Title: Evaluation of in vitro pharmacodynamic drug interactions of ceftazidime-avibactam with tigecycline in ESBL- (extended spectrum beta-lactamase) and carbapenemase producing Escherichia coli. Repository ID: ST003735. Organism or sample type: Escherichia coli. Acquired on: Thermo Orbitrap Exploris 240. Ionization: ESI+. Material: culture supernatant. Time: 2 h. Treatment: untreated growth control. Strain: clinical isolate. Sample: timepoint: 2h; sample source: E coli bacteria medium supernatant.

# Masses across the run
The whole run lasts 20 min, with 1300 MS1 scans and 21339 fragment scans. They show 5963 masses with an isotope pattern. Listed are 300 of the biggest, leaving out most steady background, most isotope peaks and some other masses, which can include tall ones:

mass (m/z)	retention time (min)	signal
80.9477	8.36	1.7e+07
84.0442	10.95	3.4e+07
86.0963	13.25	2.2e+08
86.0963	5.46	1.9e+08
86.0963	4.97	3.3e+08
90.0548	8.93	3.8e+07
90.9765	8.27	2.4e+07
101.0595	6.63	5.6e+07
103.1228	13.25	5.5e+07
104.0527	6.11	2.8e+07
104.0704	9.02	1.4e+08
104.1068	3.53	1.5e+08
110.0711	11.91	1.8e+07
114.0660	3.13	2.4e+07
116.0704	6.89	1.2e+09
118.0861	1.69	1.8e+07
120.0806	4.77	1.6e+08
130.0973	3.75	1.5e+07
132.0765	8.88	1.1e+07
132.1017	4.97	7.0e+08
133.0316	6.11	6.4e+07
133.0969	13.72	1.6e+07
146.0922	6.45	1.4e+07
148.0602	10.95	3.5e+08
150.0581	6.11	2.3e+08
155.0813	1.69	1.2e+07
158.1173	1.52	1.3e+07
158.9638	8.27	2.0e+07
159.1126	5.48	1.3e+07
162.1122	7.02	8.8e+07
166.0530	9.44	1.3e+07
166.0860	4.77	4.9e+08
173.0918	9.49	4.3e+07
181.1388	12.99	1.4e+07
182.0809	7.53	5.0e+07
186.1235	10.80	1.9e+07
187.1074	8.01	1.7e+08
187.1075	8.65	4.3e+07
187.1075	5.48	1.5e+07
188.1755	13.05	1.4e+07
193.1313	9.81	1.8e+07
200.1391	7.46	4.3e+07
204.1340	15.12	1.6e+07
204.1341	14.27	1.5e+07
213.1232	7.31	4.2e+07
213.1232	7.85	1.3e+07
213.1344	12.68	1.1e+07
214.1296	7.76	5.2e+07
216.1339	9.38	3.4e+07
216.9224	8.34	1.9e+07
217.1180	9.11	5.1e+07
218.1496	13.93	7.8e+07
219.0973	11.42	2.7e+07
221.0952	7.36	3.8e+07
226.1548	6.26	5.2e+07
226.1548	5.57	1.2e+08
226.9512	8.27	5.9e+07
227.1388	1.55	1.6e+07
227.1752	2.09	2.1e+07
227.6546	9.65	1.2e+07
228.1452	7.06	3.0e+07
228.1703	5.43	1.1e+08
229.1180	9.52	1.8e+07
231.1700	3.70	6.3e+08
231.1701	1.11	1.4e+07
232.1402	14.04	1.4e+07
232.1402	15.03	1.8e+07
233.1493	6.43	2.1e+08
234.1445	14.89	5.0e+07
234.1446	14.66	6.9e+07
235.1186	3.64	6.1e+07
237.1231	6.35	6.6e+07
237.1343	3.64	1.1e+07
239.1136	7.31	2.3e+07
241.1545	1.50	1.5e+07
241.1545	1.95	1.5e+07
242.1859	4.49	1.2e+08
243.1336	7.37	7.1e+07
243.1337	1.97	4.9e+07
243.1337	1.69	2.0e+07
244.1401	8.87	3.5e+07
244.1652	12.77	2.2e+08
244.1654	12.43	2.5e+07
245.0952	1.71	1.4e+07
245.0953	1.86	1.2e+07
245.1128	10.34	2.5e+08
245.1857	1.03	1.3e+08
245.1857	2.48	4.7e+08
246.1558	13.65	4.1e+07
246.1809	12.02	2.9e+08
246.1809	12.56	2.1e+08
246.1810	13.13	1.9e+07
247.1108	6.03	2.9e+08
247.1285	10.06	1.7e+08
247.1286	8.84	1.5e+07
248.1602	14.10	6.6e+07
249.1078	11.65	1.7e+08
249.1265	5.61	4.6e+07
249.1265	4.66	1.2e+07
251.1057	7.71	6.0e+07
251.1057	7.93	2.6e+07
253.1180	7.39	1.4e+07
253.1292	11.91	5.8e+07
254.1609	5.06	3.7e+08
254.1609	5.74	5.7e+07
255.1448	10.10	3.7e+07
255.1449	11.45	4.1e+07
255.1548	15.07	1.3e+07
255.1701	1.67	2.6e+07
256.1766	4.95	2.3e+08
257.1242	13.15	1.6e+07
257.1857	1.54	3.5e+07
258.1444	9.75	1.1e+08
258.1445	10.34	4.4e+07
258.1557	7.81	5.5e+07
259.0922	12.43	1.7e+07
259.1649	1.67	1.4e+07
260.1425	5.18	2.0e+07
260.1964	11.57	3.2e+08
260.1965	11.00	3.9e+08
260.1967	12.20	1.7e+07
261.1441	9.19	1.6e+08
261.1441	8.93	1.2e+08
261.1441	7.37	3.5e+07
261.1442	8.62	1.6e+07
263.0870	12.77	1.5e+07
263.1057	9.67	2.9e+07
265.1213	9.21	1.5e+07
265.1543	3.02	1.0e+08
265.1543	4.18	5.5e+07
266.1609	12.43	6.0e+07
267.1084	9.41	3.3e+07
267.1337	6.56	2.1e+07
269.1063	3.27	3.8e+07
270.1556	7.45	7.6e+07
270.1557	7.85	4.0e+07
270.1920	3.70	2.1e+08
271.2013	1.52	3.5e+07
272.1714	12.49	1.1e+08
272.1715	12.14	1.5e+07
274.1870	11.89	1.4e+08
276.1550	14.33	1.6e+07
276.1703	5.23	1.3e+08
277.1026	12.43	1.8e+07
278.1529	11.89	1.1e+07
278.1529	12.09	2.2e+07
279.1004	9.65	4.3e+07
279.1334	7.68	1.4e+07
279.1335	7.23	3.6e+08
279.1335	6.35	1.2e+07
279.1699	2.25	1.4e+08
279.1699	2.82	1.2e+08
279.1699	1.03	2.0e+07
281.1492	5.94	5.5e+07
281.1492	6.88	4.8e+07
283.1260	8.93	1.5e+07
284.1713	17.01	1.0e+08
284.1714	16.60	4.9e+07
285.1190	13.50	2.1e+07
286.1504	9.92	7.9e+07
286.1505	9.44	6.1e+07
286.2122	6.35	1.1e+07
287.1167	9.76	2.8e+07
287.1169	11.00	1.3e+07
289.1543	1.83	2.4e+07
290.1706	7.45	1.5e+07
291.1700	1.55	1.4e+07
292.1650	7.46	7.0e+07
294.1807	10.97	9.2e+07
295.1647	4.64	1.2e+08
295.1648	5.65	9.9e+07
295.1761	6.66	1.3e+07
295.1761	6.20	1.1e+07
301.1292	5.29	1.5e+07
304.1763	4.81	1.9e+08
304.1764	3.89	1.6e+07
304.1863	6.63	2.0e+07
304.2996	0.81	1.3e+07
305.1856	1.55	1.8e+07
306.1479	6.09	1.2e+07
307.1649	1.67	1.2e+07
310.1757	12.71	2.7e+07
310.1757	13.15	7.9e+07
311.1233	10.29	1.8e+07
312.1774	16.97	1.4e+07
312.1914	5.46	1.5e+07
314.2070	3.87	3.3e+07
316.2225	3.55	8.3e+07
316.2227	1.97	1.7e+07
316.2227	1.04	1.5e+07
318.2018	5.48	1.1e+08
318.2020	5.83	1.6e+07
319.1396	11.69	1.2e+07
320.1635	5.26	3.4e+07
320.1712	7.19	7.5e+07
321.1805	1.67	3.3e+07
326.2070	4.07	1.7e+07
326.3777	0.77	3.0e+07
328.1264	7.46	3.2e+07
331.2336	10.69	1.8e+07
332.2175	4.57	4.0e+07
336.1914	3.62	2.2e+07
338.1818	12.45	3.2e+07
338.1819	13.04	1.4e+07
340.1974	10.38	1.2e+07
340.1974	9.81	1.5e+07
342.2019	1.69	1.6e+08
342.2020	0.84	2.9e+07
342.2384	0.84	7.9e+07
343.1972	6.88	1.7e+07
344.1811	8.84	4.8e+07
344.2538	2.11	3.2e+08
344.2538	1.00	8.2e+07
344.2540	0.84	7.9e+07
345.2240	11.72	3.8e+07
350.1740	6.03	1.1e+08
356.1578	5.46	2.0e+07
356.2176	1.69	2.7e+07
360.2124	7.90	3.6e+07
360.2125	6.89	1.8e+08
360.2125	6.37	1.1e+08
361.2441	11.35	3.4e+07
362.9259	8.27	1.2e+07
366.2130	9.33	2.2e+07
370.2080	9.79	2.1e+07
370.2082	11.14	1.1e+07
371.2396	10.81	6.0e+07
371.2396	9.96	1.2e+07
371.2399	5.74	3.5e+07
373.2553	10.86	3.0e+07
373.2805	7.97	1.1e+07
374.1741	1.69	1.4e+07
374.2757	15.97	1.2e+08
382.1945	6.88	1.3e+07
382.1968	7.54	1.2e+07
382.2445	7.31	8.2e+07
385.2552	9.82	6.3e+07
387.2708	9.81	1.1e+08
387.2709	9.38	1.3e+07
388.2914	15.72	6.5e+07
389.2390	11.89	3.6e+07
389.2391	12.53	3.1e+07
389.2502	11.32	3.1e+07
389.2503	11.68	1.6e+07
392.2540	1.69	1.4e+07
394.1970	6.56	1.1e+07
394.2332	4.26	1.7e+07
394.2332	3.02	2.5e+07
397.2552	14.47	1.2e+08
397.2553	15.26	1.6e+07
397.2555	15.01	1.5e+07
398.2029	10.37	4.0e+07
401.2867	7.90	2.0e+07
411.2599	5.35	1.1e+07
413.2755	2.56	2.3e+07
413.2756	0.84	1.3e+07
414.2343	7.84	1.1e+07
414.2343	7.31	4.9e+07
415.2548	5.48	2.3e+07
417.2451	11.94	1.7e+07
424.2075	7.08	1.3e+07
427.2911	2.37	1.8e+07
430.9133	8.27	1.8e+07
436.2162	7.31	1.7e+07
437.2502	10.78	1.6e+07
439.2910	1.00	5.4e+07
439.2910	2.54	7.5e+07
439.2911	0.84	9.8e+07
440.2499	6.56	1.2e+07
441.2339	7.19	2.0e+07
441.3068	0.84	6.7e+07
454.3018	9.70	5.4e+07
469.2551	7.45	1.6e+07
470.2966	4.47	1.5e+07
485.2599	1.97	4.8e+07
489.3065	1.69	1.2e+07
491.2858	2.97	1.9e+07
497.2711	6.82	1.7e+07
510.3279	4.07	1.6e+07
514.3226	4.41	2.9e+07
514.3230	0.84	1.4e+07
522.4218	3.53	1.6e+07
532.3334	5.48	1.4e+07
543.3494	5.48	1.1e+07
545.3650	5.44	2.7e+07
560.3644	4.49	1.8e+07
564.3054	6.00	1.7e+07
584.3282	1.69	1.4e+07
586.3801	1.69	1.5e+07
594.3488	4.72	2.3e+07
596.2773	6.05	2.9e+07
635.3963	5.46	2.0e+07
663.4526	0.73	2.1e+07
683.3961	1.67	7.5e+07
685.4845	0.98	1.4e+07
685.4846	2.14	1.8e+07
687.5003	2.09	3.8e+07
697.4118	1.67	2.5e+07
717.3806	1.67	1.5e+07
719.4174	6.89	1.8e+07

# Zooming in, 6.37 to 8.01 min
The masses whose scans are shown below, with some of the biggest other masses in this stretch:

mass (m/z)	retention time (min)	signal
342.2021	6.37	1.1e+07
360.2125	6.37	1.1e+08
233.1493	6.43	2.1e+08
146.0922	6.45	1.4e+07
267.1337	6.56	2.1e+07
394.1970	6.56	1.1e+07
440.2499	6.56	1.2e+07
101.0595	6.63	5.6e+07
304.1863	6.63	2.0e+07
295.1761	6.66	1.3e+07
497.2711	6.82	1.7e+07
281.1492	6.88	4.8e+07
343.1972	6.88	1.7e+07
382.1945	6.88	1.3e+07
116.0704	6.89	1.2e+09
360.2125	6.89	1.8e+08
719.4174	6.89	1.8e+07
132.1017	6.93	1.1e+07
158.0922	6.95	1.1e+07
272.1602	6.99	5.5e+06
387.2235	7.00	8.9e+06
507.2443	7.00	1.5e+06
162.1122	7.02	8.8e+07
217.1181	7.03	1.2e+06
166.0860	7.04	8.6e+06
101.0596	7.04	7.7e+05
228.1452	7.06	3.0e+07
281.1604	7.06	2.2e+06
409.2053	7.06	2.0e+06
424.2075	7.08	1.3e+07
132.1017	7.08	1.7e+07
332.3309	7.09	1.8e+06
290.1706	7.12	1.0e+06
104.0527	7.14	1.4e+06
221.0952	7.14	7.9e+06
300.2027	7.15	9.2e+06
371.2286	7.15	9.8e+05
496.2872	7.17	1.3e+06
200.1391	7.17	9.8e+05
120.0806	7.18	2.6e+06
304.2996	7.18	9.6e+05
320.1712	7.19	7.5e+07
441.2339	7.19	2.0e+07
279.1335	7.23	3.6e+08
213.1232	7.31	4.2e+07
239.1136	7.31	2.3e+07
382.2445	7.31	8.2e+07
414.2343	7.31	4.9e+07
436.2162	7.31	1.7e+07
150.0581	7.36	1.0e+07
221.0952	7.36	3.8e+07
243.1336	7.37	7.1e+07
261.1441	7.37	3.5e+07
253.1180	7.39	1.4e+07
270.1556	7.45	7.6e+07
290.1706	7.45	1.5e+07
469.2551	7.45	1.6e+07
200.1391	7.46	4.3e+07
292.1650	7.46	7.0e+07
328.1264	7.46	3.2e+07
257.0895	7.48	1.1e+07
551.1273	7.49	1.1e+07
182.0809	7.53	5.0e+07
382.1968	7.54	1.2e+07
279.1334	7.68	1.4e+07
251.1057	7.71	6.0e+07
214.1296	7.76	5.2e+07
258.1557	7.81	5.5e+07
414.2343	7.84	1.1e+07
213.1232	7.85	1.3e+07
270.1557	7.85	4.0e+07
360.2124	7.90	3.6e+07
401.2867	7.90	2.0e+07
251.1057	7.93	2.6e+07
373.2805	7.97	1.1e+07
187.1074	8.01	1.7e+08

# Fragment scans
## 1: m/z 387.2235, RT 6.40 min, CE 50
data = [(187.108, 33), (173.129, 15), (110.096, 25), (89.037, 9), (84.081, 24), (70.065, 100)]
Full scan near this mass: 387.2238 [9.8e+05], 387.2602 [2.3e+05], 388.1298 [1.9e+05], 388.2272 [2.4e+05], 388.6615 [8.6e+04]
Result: Likely formula C17H30N4O6 ([M+H]+, ion C17H31N4O6+).
Ranked candidates for C17H30N4O6 [M+H]+: CC(NC(=O)C1CCCN1C(=O)C(NC(=O)C(N)C(C)O)C(C)C)C(=O)O (in silico) (0.17); something else (0.83)
Peak assignments: 70.065: C4H8N+; 84.081: C5H10N+; 110.096: C7H12N+; 173.129: C8H17N2O2+; 187.108: C8H15N2O3+

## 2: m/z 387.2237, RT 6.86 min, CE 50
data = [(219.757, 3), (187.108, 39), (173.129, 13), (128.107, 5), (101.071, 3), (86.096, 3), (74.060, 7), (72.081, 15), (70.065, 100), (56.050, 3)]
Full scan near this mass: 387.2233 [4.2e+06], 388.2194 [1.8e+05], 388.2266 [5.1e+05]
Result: Likely formula C17H30N4O6 ([M+H]+, ion C17H31N4O6+).
Ranked candidates for C17H30N4O6 [M+H]+: CC(NC(=O)C1CCCN1C(=O)C(NC(=O)C(N)C(C)O)C(C)C)C(=O)O (in silico) (0.18); CC(C)C(NC(=O)C(N)C(C)O)C(=O)N1CCCC1C(=O)N(C)CC(=O)O (0.06); something else (0.76)
Peak assignments: 70.065: C4H8N+; 72.081: C4H10N+; 74.060: C3H8NO+; 128.107: C7H14NO+; 173.129: C8H17N2O2+; 187.108: C8H15N2O3+

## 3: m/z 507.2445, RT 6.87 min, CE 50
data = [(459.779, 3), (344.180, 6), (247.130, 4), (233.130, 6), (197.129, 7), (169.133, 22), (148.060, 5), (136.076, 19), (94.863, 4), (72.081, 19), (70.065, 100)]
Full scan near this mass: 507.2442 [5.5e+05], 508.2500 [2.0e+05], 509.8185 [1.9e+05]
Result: Likely formula C24H34N4O8 ([M+H]+, ion C24H35N4O8+). Likely class: Polypeptides.
Ranked candidates for C24H34N4O8 [M+H]+: CC(C)C(NC(=O)C1CCCN1C(=O)C(N)Cc1ccc(O)cc1)C(=O)NC(CCC(=O)O)C(=O)O (in silico) (0.21); something else (0.79)
Peak assignments: 70.065: C4H8N+; 72.081: C4H10N+; 136.076: C8H10NO+; 148.060: C5H10NO4+; 169.133: C9H17N2O+; 197.129: C10H17N2O2+

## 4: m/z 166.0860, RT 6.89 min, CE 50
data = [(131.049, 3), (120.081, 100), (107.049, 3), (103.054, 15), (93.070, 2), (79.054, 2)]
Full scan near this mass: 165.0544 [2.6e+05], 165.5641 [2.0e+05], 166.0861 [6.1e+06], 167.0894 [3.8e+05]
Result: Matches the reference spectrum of Phenylalanine. Formula C9H11NO2, ion [M+H]+, structure NC(Cc1ccccc1)C(=O)O.
Peak assignments: 79.054: C6H7+ (loss of C3H5NO2); 93.070: C7H9+ (loss of C2H3NO2); 103.054: C8H7+ (loss of CH5NO2); 107.049: C7H7O+ (loss of C2H5NO); 120.081: C8H10N+ (loss of CH2O2); 131.049: C9H7O+ (loss of H2O + NH3)

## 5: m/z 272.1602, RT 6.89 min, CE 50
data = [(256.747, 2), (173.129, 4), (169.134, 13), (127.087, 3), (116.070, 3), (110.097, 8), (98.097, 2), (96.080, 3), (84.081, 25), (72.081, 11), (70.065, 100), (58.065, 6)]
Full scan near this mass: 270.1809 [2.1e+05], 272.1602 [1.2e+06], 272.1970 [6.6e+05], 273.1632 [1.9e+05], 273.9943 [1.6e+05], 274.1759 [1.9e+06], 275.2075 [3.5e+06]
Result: Likely formula C12H21N3O4 ([M+H]+, ion C12H22N3O4+).
Peak assignments: 58.065: C3H8N+; 70.065: C4H8N+; 72.081: C4H10N+; 84.081: C5H10N+ (loss of C7H12N2O4); 110.097: C7H12N+ (loss of C5H10N2O4); 169.134: C9H17N2O+ (loss of C3H5NO3)

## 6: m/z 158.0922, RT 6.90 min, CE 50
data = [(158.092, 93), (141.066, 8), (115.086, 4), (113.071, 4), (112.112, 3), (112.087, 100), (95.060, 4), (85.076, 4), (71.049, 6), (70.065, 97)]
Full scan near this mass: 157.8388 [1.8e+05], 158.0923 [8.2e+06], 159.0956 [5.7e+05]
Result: Likely formula C6H11N3O2 ([M+H]+, ion C6H12N3O2+).
Ranked candidates for C6H11N3O2 [M+H]+: 2-amino-5-(cyanoamino)pentanoic acid, N#CNCCCC(N)C(=O)O (0.18); NC1=NCCCC(C(=O)O)N1 (0.18); 2-amino-2-(propyliminomethylimino)acetic acid, CCCN=CN=C(N)C(=O)O (0.04); something else (0.60)
Peak assignments: 70.065: C4H8N+ (loss of C2H4N2O2); 71.049: C4H7O+ (loss of C2H5N3O); 112.087: C5H10N3+ (loss of CH2O2); 141.066: C6H9N2O2+ (loss of NH3); 158.092: C6H12N3O2+ (precursor)

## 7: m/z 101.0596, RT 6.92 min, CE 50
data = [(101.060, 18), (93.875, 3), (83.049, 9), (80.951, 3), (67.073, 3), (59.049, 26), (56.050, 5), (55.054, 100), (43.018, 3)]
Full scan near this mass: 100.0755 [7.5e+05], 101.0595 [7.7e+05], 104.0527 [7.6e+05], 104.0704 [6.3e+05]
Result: Likely formula C5H8O2 ([M+H]+, ion C5H9O2+).
Ranked candidates for C5H8O2 [M+H]+: 5-valerolactone, O=C1CCCCO1 (0.44); Gamma-Valerolactone, CC1CCC(=O)O1 (0.05); something else (0.51)
Peak assignments: 55.054: C4H7+ (loss of CH2O2); 59.049: C3H7O+ (loss of C2H2O); 83.049: C5H7O+ (loss of H2O); 101.060: C5H9O2+ (precursor)

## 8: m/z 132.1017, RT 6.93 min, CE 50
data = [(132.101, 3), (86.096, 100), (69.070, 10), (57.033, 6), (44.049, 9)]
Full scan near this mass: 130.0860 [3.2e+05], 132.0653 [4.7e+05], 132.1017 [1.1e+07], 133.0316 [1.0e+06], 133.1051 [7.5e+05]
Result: Composition C6H14NO2+; not identified further.
Peak assignments: 44.049: C2H6N+ (loss of C4H8O2); 57.033: C3H5O+ (loss of C3H9NO); 69.070: C5H9+ (loss of CH5NO2); 86.096: C5H12N+ (loss of CH2O2); 132.101: C6H14NO2+ (precursor)

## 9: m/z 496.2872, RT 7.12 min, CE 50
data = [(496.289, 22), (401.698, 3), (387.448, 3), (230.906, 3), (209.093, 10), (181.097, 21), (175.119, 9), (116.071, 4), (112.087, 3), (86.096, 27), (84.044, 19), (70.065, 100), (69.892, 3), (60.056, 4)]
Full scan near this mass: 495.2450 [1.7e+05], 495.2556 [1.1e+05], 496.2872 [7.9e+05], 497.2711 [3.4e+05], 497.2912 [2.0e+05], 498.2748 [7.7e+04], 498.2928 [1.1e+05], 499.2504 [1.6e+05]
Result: Composition C22H38N7O6+; not identified further. Likely class: Polypeptides.
Peak assignments: 70.065: C4H8N+; 84.044: C4H6NO+; 86.096: C5H12N+; 175.119: C6H15N4O2+; 181.097: C9H13N2O2+; 496.289: C22H38N7O6+ (precursor)

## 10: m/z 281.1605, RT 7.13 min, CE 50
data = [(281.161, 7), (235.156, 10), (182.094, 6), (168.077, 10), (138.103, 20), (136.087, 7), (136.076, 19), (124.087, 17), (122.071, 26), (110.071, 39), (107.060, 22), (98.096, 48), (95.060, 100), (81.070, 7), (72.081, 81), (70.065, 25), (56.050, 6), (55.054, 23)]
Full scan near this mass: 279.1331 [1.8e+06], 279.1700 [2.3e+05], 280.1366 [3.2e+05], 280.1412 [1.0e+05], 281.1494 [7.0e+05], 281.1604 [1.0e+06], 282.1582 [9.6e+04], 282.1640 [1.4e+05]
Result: Tentative composition C13H21N4O3+. Likely class: Carboxylic acids and derivatives.
Peak assignments: 55.054: C4H7+; 56.050: C3H6N+; 70.065: C4H8N+; 72.081: C4H10N+; 81.070: C6H9+; 95.060: C5H7N2+ (loss of C8H14N2O3); 98.096: C6H12N+ (loss of C7H9N3O3); 107.060: C6H7N2+ (loss of C7H14N2O3); 110.071: C5H8N3+ (loss of C8H13NO3); 122.071: C6H8N3+ (loss of C7H13NO3); 124.087: C6H10N3+ (loss of C7H11NO3); 136.076: C8H10NO+ (loss of C5H11N3O2); 136.087: C7H10N3+ (loss of C6H11NO3); 138.103: C7H12N3+ (loss of C6H9NO3); 168.077: C7H10N3O2+ (loss of C6H11NO); 281.161: C13H21N4O3+ (precursor)

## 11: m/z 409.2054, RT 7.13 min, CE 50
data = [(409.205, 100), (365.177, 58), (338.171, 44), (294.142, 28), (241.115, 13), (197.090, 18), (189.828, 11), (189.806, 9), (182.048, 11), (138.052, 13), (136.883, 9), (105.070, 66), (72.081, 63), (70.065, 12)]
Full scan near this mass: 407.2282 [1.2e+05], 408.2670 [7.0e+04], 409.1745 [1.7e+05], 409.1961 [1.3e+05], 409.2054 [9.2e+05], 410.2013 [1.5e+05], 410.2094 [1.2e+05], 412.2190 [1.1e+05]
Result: This mass peaks at the same time as that of scan 1, and the two masses fit one molecule, C17H30N4O6, as [M+H]+ there and [M+Na]+ here. That would make the ion C17H30N4NaO6+.
Ranked candidates for C17H30N4O6 [M+Na]+: CC(NC(=O)C1CCCN1C(=O)C(NC(=O)C(N)C(C)C)C(C)O)C(=O)O (in silico) (0.13); CC(C)C(NC(=O)C(N)C(C)O)C(=O)N1CCCC1C(=O)N(C)CC(=O)O (0.07); something else (0.80)
Peak assignments: 70.065: C4H8N+; 72.081: C4H10N+; 105.070: C8H9+; 138.052: C5H9NNaO2+; 182.048: C11H6N2O+•; 197.090: C7H14N2NaO3+; 294.142: C12H21N3NaO4+ (loss of C5H9NO2); 338.171: C16H24N3O5+; 409.205: C17H30N4NaO6+ (precursor)

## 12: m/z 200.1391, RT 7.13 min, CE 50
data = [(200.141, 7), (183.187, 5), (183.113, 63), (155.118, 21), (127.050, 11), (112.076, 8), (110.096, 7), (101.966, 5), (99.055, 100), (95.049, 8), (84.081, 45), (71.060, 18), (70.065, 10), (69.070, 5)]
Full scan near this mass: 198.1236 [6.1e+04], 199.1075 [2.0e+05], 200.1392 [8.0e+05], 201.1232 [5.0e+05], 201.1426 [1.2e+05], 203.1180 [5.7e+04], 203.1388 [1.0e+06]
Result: Composition C9H18N3O2+; not identified further. Likely class: Carboxylic acids and derivatives.
Ranked candidates for C9H17N3O2 [M+H]+: 3-(4-aminobutyl)-6-methylpiperazine-2,5-dione, CC1NC(=O)C(CCCCN)NC1=O (0.27); something else (0.73)
Peak assignments: 69.070: C5H9+ (loss of C4H9N3O2); 70.065: C4H8N+ (loss of C5H10N2O2); 71.060: C3H7N2+ (loss of C6H11NO2); 84.081: C5H10N+ (loss of C4H8N2O2); 95.049: C6H7O+ (loss of C3H11N3O); 99.055: C4H7N2O+ (loss of C5H11NO); 110.096: C7H12N+ (loss of C2H6N2O2); 112.076: C6H10NO+ (loss of C3H8N2O); 127.050: C5H7N2O2+ (loss of C4H11N); 155.118: C8H15N2O+ (loss of CH3NO); 183.113: C9H15N2O2+ (loss of NH3); 200.141: C9H18N3O2+ (precursor)

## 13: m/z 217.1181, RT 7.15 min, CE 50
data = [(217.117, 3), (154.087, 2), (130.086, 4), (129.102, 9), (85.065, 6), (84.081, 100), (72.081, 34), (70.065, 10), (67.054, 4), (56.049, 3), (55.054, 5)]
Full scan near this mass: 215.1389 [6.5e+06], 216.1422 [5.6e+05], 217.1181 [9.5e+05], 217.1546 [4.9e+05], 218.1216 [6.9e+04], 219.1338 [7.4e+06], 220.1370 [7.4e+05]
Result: Likely formula C9H16N2O4 ([M+H]+, ion C9H17N2O4+).
Ranked candidates for C9H16N2O4 [M+H]+: 2,5-Bis(acetylamino)pentanoic acid, CC(=O)NCCCC(NC(C)=O)C(=O)O (0.05); 6-acetamido-2-formamidohexanoic acid, CC(=O)NCCCCC(NC=O)C(=O)O (0.04); 6-amino-2-(2-oxopropanoylamino)hexanoic acid, CC(=O)C(=O)NC(CCCCN)C(=O)O (in silico) (0.03); 2-acetamido-6-formamidohexanoic acid, CC(=O)NC(CCCCNC=O)C(=O)O (in silico) (0.03); something else (0.85)
Peak assignments: 55.054: C4H7+ (loss of C5H10N2O4); 67.054: C5H7+ (loss of C4H10N2O4); 70.065: C4H8N+ (loss of C5H9NO4); 72.081: C4H10N+ (loss of C5H7NO4); 84.081: C5H10N+ (loss of C4H7NO4); 85.065: C5H9O+ (loss of C4H8N2O3); 129.102: C6H13N2O+ (loss of C3H4O3); 130.086: C6H12NO2+ (loss of C3H5NO2); 217.117: C9H17N2O4+ (precursor)

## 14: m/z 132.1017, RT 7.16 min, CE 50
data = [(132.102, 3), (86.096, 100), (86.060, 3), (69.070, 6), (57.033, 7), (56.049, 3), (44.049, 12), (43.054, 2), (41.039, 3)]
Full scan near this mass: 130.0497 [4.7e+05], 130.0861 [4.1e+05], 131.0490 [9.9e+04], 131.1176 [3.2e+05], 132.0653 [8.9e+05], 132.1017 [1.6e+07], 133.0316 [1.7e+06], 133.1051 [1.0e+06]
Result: C6H13NO2, [M+H]+: Leucine or an isomer (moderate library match). CC(C)CC(N)C(=O)O Could also be Norleucine (CCCCC(N)C(=O)O).
Peak assignments: 41.039: C3H5+ (loss of C3H9NO2); 43.054: C3H7+ (loss of C3H7NO2); 44.049: C2H6N+ (loss of C4H8O2); 69.070: C5H9+ (loss of CH5NO2); 86.096: C5H12N+ (loss of CH2O2); 132.102: C6H14NO2+ (precursor)

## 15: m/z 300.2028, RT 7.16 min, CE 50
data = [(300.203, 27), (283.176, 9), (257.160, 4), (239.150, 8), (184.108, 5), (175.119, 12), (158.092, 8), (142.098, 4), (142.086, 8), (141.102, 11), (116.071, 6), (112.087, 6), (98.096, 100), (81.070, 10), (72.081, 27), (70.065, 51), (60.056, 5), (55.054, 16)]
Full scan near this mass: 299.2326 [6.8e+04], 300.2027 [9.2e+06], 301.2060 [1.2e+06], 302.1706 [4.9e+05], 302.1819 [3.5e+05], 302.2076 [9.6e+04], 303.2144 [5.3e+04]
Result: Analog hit: isoleucylarginine | CCC(C)C(N)C(=O)NC(CCCN=C(N)N)C(=O)O | [M+H]+ | delta +12.0000 | +C. Likely C13H25N5O3, observed as [M+H]+. The scaffold is a hypothesis.
Peak assignments: 70.065: C4H8N+; 72.081: C4H10N+; 81.070: C6H9+; 98.096: C6H12N+; 112.087: C5H10N3+ (loss of C8H16N2O3); 116.071: C5H10NO2+ (loss of C8H16N4O); 141.102: C7H13N2O+ (loss of C6H13N3O2); 142.086: C7H12NO2+ (loss of C6H14N4O); 142.098: C6H12N3O+ (loss of C7H14N2O2); 158.092: C6H12N3O2+ (loss of C7H14N2O); 175.119: C6H15N4O2+ (loss of C7H11NO); 283.176: C13H23N4O3+ (loss of NH3); 300.203: C13H26N5O3+ (precursor)

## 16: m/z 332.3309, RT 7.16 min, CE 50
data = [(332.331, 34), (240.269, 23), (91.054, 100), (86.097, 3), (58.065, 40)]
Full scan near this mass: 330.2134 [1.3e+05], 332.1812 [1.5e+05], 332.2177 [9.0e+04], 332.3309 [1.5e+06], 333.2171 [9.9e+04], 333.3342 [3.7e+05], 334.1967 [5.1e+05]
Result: Composition C23H42N+; not identified further.
Peak assignments: 58.065: C3H8N+; 91.054: C7H7+; 240.269: C16H34N+ (loss of C7H8); 332.331: C23H42N+ (precursor)

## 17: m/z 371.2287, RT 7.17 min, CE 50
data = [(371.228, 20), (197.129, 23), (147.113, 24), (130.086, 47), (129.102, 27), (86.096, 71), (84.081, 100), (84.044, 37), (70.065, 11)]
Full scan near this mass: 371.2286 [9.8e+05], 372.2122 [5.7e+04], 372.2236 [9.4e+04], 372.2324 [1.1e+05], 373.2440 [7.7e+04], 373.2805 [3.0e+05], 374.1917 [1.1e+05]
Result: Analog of PyroGlu-Pro-Lys (NCCCCC(NC(=O)C1CCCN1C(=O)C1CCC(=O)N1)C(=O)O); mass difference +16.0313, +CH4. Formula C17H30N4O5, [M+H]+. The scaffold is a hypothesis.
Peak assignments: 70.065: C4H8N+; 84.044: C4H6NO+; 84.081: C5H10N+; 86.096: C5H12N+; 129.102: C6H13N2O+; 130.086: C6H12NO2+; 147.113: C6H15N2O2+; 197.129: C10H17N2O2+ (loss of C7H14N2O3); 371.228: C17H31N4O5+ (precursor)

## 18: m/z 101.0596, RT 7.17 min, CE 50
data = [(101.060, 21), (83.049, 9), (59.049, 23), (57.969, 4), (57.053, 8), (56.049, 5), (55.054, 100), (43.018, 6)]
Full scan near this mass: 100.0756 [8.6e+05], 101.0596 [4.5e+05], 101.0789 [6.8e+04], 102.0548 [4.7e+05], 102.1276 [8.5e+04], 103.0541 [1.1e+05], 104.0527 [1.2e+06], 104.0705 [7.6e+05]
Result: Likely formula C5H8O2 ([M+H]+, ion C5H9O2+).
Ranked candidates for C5H8O2 [M+H]+: 5-valerolactone, O=C1CCCCO1 (0.44); Gamma-Valerolactone, CC1CCC(=O)O1 (0.05); something else (0.51)
Peak assignments: 43.018: C2H3O+ (loss of C3H6O); 55.054: C4H7+ (loss of CH2O2); 59.049: C3H7O+ (loss of C2H2O); 83.049: C5H7O+ (loss of H2O); 101.060: C5H9O2+ (precursor)

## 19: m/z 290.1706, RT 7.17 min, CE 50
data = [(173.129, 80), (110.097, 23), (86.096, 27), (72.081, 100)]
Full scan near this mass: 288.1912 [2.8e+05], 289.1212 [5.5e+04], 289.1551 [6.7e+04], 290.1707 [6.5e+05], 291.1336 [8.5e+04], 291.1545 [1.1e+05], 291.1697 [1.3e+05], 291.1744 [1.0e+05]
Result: Likely formula C12H23N3O5 ([M+H]+, ion C12H24N3O5+).
Peak assignments: 72.081: C4H10N+; 86.096: C5H12N+; 110.097: C7H12N+ (loss of C5H12N2O5); 173.129: C8H17N2O2+ (loss of C4H7NO3)

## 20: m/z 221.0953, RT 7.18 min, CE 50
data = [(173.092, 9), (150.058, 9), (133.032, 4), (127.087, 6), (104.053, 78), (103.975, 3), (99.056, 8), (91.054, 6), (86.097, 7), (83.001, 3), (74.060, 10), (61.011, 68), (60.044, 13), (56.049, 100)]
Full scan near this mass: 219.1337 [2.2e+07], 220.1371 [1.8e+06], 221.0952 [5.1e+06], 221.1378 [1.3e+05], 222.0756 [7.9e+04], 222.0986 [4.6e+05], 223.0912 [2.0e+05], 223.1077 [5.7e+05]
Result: Likely formula C8H16N2O3S ([M+H]+, ion C8H17N2O3S+). Likely class: Carboxylic acids and derivatives.
Ranked candidates for C8H16N2O3S [M+H]+: H-Met-Ala-OH, CSCCC(N)C(=O)NC(C)C(=O)O (0.43); Alanyl-methionine, CSCCC(NC(=O)C(C)N)C(=O)O (0.21); something else (0.36)
Peak assignments: 56.049: C3H6N+ (loss of C5H11NO3S); 60.044: C2H6NO+ (loss of C6H11NO2S); 61.011: C2H5S+ (loss of C6H12N2O3); 74.060: C3H8NO+ (loss of C5H9NO2S); 86.097: C5H12N+ (loss of C3H5NO3S); 91.054: C7H7+; 99.056: C4H7N2O+ (loss of C4H10O2S); 104.053: C4H10NS+ (loss of C4H7NO3); 127.087: C6H11N2O+ (loss of C2H6O2S); 133.032: C5H9O2S+ (loss of C3H8N2O); 150.058: C5H12NO2S+ (loss of C3H5NO); 173.092: C7H13N2O3+ (loss of CH4S)

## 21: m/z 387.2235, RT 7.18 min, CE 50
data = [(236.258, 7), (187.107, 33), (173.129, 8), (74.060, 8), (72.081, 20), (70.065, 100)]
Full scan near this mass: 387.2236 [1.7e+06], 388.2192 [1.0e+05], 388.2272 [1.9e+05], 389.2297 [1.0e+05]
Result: Likely formula C17H30N4O6 ([M+H]+, ion C17H31N4O6+).
Ranked candidates for C17H30N4O6 [M+H]+: CC(NC(=O)C1CCCN1C(=O)C(NC(=O)C(N)C(C)O)C(C)C)C(=O)O (in silico) (0.18); CC(C)C(NC(=O)C(N)C(C)O)C(=O)N1CCCC1C(=O)N(C)CC(=O)O (0.06); something else (0.76)
Peak assignments: 70.065: C4H8N+; 72.081: C4H10N+; 74.060: C3H8NO+; 173.129: C8H17N2O2+; 187.107: C8H15N2O3+

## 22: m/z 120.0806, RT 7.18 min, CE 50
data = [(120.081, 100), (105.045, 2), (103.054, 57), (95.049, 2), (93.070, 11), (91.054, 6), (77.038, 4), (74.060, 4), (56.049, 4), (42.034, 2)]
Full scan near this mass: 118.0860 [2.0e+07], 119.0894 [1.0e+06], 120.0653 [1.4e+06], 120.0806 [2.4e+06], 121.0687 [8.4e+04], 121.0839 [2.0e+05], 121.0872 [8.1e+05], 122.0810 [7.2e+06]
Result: Composition C8H10N+; not identified further. May be an in-source fragment.
Peak assignments: 42.034: C2H4N+ (loss of C6H6); 56.049: C3H6N+ (loss of C5H4); 77.038: C6H5+ (loss of C2H5N); 91.054: C7H7+ (loss of CH3N); 93.070: C7H9+ (loss of HCN); 103.054: C8H7+ (loss of NH3); 120.081: C8H10N+ (precursor)

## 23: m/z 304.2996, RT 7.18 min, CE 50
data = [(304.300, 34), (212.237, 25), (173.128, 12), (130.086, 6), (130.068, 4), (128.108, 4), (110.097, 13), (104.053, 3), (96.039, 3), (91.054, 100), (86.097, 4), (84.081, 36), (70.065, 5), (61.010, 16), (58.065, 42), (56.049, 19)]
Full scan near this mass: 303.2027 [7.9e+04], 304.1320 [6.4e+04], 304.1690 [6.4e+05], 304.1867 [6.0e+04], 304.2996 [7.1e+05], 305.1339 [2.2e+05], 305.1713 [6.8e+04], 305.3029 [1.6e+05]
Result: Benzododecinium, CCCCCCCCCCCC[N+](C)(C)Cc1ccccc1 or a close isomer (C21H38N, [M]+).
Peak assignments: 56.049: C3H6N+; 58.065: C3H8N+; 70.065: C4H8N+; 84.081: C5H10N+; 91.054: C7H7+; 110.097: C7H12N+ (loss of C14H26); 212.237: C14H30N+ (loss of C7H8); 304.300: C21H38N+ (precursor)

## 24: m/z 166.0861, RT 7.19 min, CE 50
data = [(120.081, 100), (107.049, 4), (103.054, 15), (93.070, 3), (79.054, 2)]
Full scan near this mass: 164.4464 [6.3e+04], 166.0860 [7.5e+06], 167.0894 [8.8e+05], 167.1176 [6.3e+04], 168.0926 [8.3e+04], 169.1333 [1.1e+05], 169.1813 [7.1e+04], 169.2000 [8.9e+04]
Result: Neutral formula C9H11NO2 ([M+H]+); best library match Phenylalanine, SMILES c1ccc(CC(N)C(=O)O)cc1.
Peak assignments: 79.054: C6H7+ (loss of C3H5NO2); 93.070: C7H9+ (loss of C2H3NO2); 103.054: C8H7+ (loss of CH5NO2); 107.049: C7H7O+ (loss of C2H5NO); 120.081: C8H10N+ (loss of CH2O2)

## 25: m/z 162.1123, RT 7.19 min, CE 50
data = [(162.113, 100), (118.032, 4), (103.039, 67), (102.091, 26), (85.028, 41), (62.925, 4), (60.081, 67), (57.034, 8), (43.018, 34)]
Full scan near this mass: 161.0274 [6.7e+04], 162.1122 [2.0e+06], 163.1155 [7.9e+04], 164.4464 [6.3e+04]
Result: Composition C7H16NO3+; not identified further.
Peak assignments: 43.018: C2H3O+ (loss of C5H13NO2); 57.034: C3H5O+ (loss of C4H11NO2); 60.081: C3H10N+ (loss of C4H6O3); 85.028: C4H5O2+; 102.091: C5H12NO+ (loss of C2H4O2); 103.039: C4H7O3+ (loss of C3H9N); 162.113: C7H16NO3+ (precursor)

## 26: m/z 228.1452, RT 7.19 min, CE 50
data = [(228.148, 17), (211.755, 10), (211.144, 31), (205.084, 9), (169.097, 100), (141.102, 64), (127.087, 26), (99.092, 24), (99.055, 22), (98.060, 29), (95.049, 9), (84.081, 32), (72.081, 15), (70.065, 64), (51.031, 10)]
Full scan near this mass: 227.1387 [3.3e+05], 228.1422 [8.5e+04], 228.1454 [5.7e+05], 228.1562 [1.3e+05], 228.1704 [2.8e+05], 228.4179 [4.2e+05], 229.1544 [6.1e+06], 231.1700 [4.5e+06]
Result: Likely formula C9H17N5O2 ([M+H]+, ion C9H18N5O2+).
Peak assignments: 70.065: C4H8N+ (loss of C5H10N4O2); 72.081: C4H10N+ (loss of C5H8N4O2); 84.081: C5H10N+ (loss of C4H8N4O2); 95.049: C6H7O+ (loss of C3H11N5O); 98.060: C5H8NO+ (loss of C4H10N4O); 99.055: C4H7N2O+ (loss of C5H11N3O); 99.092: C5H11N2+ (loss of C4H7N3O2); 127.087: C6H11N2O+ (loss of C3H7N3O); 141.102: C7H13N2O+ (loss of C2H5N3O); 169.097: C8H13N2O2+ (loss of CH5N3); 228.148: C9H18N5O2+ (precursor)

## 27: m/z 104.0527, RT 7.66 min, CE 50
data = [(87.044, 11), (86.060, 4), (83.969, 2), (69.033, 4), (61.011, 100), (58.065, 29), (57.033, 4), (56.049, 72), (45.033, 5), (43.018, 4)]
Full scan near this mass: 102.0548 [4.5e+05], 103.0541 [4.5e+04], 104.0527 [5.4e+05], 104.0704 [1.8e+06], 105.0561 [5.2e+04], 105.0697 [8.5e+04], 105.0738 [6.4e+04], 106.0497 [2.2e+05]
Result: Composition C4H10NS+; not identified further. May be an in-source fragment.
Peak assignments: 56.049: C3H6N+ (loss of CH4S); 58.065: C3H8N+ (loss of CH2S); 61.011: C2H5S+ (loss of C2H5N)

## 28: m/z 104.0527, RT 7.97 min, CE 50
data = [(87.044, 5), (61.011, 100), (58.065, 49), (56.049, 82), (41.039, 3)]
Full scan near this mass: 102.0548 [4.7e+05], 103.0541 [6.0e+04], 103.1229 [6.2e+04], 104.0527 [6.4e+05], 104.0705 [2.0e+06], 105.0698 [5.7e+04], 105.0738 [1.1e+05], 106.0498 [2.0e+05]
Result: Composition C4H10NS+; not identified further. May be an in-source fragment.
Peak assignments: 56.049: C3H6N+ (loss of CH4S); 58.065: C3H8N+ (loss of CH2S); 61.011: C2H5S+ (loss of C2H5N)

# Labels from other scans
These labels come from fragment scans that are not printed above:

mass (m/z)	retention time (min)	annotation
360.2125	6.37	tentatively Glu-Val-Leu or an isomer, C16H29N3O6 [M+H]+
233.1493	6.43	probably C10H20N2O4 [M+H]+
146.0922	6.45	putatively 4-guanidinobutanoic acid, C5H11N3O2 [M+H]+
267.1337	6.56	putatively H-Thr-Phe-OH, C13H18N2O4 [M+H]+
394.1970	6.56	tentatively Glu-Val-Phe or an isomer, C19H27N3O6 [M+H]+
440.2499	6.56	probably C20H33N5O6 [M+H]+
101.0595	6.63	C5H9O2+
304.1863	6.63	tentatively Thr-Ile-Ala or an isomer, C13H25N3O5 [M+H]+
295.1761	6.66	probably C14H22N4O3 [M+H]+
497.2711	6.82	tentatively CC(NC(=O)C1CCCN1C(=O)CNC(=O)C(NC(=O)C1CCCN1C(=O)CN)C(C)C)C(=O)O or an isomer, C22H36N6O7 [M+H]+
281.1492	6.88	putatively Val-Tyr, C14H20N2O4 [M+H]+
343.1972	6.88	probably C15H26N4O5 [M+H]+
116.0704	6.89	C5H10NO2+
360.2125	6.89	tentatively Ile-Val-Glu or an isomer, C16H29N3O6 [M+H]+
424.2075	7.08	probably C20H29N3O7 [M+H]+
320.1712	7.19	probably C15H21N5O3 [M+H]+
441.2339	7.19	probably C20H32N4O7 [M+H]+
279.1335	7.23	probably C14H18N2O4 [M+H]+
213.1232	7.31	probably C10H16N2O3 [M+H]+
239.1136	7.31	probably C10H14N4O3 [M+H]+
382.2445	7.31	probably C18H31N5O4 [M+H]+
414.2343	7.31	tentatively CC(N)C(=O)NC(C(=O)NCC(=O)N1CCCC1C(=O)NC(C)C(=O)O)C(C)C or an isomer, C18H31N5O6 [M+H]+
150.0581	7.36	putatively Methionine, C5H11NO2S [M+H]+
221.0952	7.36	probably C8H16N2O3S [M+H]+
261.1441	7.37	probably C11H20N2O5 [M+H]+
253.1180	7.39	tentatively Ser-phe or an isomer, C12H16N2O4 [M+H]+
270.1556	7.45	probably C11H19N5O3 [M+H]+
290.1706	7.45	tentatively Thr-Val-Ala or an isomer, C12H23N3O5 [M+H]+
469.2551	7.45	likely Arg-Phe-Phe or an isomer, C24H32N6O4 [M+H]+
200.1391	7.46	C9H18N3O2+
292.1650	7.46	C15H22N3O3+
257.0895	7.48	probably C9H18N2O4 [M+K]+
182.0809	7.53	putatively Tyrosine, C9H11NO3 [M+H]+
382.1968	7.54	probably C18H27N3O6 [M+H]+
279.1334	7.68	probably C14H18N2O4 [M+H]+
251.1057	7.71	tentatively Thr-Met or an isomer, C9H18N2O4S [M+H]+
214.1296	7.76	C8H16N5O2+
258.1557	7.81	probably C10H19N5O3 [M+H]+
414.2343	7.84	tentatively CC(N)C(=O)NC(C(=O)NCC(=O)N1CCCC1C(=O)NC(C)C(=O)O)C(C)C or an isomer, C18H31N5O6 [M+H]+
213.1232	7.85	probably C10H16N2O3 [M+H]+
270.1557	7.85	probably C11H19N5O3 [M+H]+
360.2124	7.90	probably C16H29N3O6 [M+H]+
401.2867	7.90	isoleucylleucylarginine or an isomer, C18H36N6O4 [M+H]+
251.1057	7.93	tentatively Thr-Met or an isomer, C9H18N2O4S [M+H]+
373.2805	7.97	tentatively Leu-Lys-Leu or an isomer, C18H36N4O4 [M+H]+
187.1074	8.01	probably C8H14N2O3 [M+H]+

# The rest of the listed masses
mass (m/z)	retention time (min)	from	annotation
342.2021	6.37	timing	probably [M+H-H2O]+ of the molecule that gives 360.2125 (tentatively Glu-Val-Leu or an isomer)
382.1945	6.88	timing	probably [M+Na]+ of the molecule that gives 360.2125 (tentatively Ile-Val-Glu or an isomer)
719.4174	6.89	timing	probably [2M+H]+ of the molecule that gives 360.2125 (tentatively Ile-Val-Glu or an isomer)
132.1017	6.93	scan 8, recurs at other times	C6H14NO2+ (perhaps background, or a peak's tail)
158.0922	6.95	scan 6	probably C6H11N3O2 [M+H]+
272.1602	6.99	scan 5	probably C12H21N3O4 [M+H]+
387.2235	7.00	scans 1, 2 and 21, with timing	probably [M+H]+ of the molecule that gives 409.2053 (C17H30N4O6)
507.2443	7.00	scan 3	probably C24H34N4O8 [M+H]+
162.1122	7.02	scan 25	C7H16NO3+
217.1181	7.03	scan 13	probably C9H16N2O4 [M+H]+
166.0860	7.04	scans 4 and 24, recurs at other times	putatively Phenylalanine, C9H11NO2 [M+H]+ (perhaps background, or a peak's tail)
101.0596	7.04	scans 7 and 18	probably C5H8O2 [M+H]+
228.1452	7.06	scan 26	probably C9H17N5O2 [M+H]+
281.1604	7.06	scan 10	tentatively C13H21N4O3+
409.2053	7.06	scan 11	probably C17H30N4O6 [M+Na]+
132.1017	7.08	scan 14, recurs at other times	tentatively Leucine or an isomer, C6H13NO2 [M+H]+ (perhaps background, or a peak's tail)
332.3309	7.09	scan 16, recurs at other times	C23H42N+ (perhaps background, or a peak's tail)
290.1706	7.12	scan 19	probably C12H23N3O5 [M+H]+
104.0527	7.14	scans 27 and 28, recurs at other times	C4H10NS+ (perhaps background, or a peak's tail)
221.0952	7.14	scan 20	probably C8H16N2O3S [M+H]+
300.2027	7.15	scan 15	probably C13H25N5O3 [M+H]+
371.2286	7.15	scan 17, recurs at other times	probably C17H30N4O5 [M+H]+ (perhaps background, or a peak's tail)
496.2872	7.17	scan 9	C22H38N7O6+
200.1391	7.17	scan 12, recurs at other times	C9H18N3O2+ (perhaps background, or a peak's tail)
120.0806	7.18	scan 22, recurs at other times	C8H10N+ (perhaps background, or a peak's tail)
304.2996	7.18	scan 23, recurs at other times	Benzododecinium or an isomer, C21H38N [M]+, usually a lab contaminant (perhaps background, or a peak's tail)
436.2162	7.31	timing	probably [M+Na]+ of the molecule that gives 414.2343 (C18H31N5O6)
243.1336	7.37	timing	probably [M+H-H2O]+ of the molecule that gives 261.1441 (C11H20N2O5)
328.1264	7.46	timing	probably [M+K]+ of the molecule that gives 290.1706 (tentatively Thr-Val-Ala or an isomer)
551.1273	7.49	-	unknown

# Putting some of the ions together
- At 6.37 min, 2 masses probably come from one molecule, tentatively Glu-Val-Leu or an isomer (C16H29N3O6): 360.2125 [M+H]+ and 342.2021 [M+H-H2O]+.
- At 6.89 min, 3 masses probably come from one molecule, tentatively Ile-Val-Glu or an isomer (C16H29N3O6): 360.2125 [M+H]+, 382.1945 [M+Na]+ and 719.4174 [2M+H]+.
- At 7.06 min, 2 masses probably come from one molecule, C17H30N4O6: 409.2053 [M+Na]+ and 387.2235 [M+H]+.
- At 7.31 min, 2 masses probably come from one molecule, tentatively CC(N)C(=O)NC(C(=O)NCC(=O)N1CCCC1C(=O)NC(C)C(=O)O)C(C)C or an isomer (C18H31N5O6): 414.2343 [M+H]+ and 436.2162 [M+Na]+.
- At 7.37 min, 2 masses probably come from one molecule, C11H20N2O5: 261.1441 [M+H]+ and 243.1336 [M+H-H2O]+.
- At 7.45 min, 2 masses probably come from one molecule, tentatively Thr-Val-Ala or an isomer (C12H23N3O5): 290.1706 [M+H]+ and 328.1264 [M+K]+.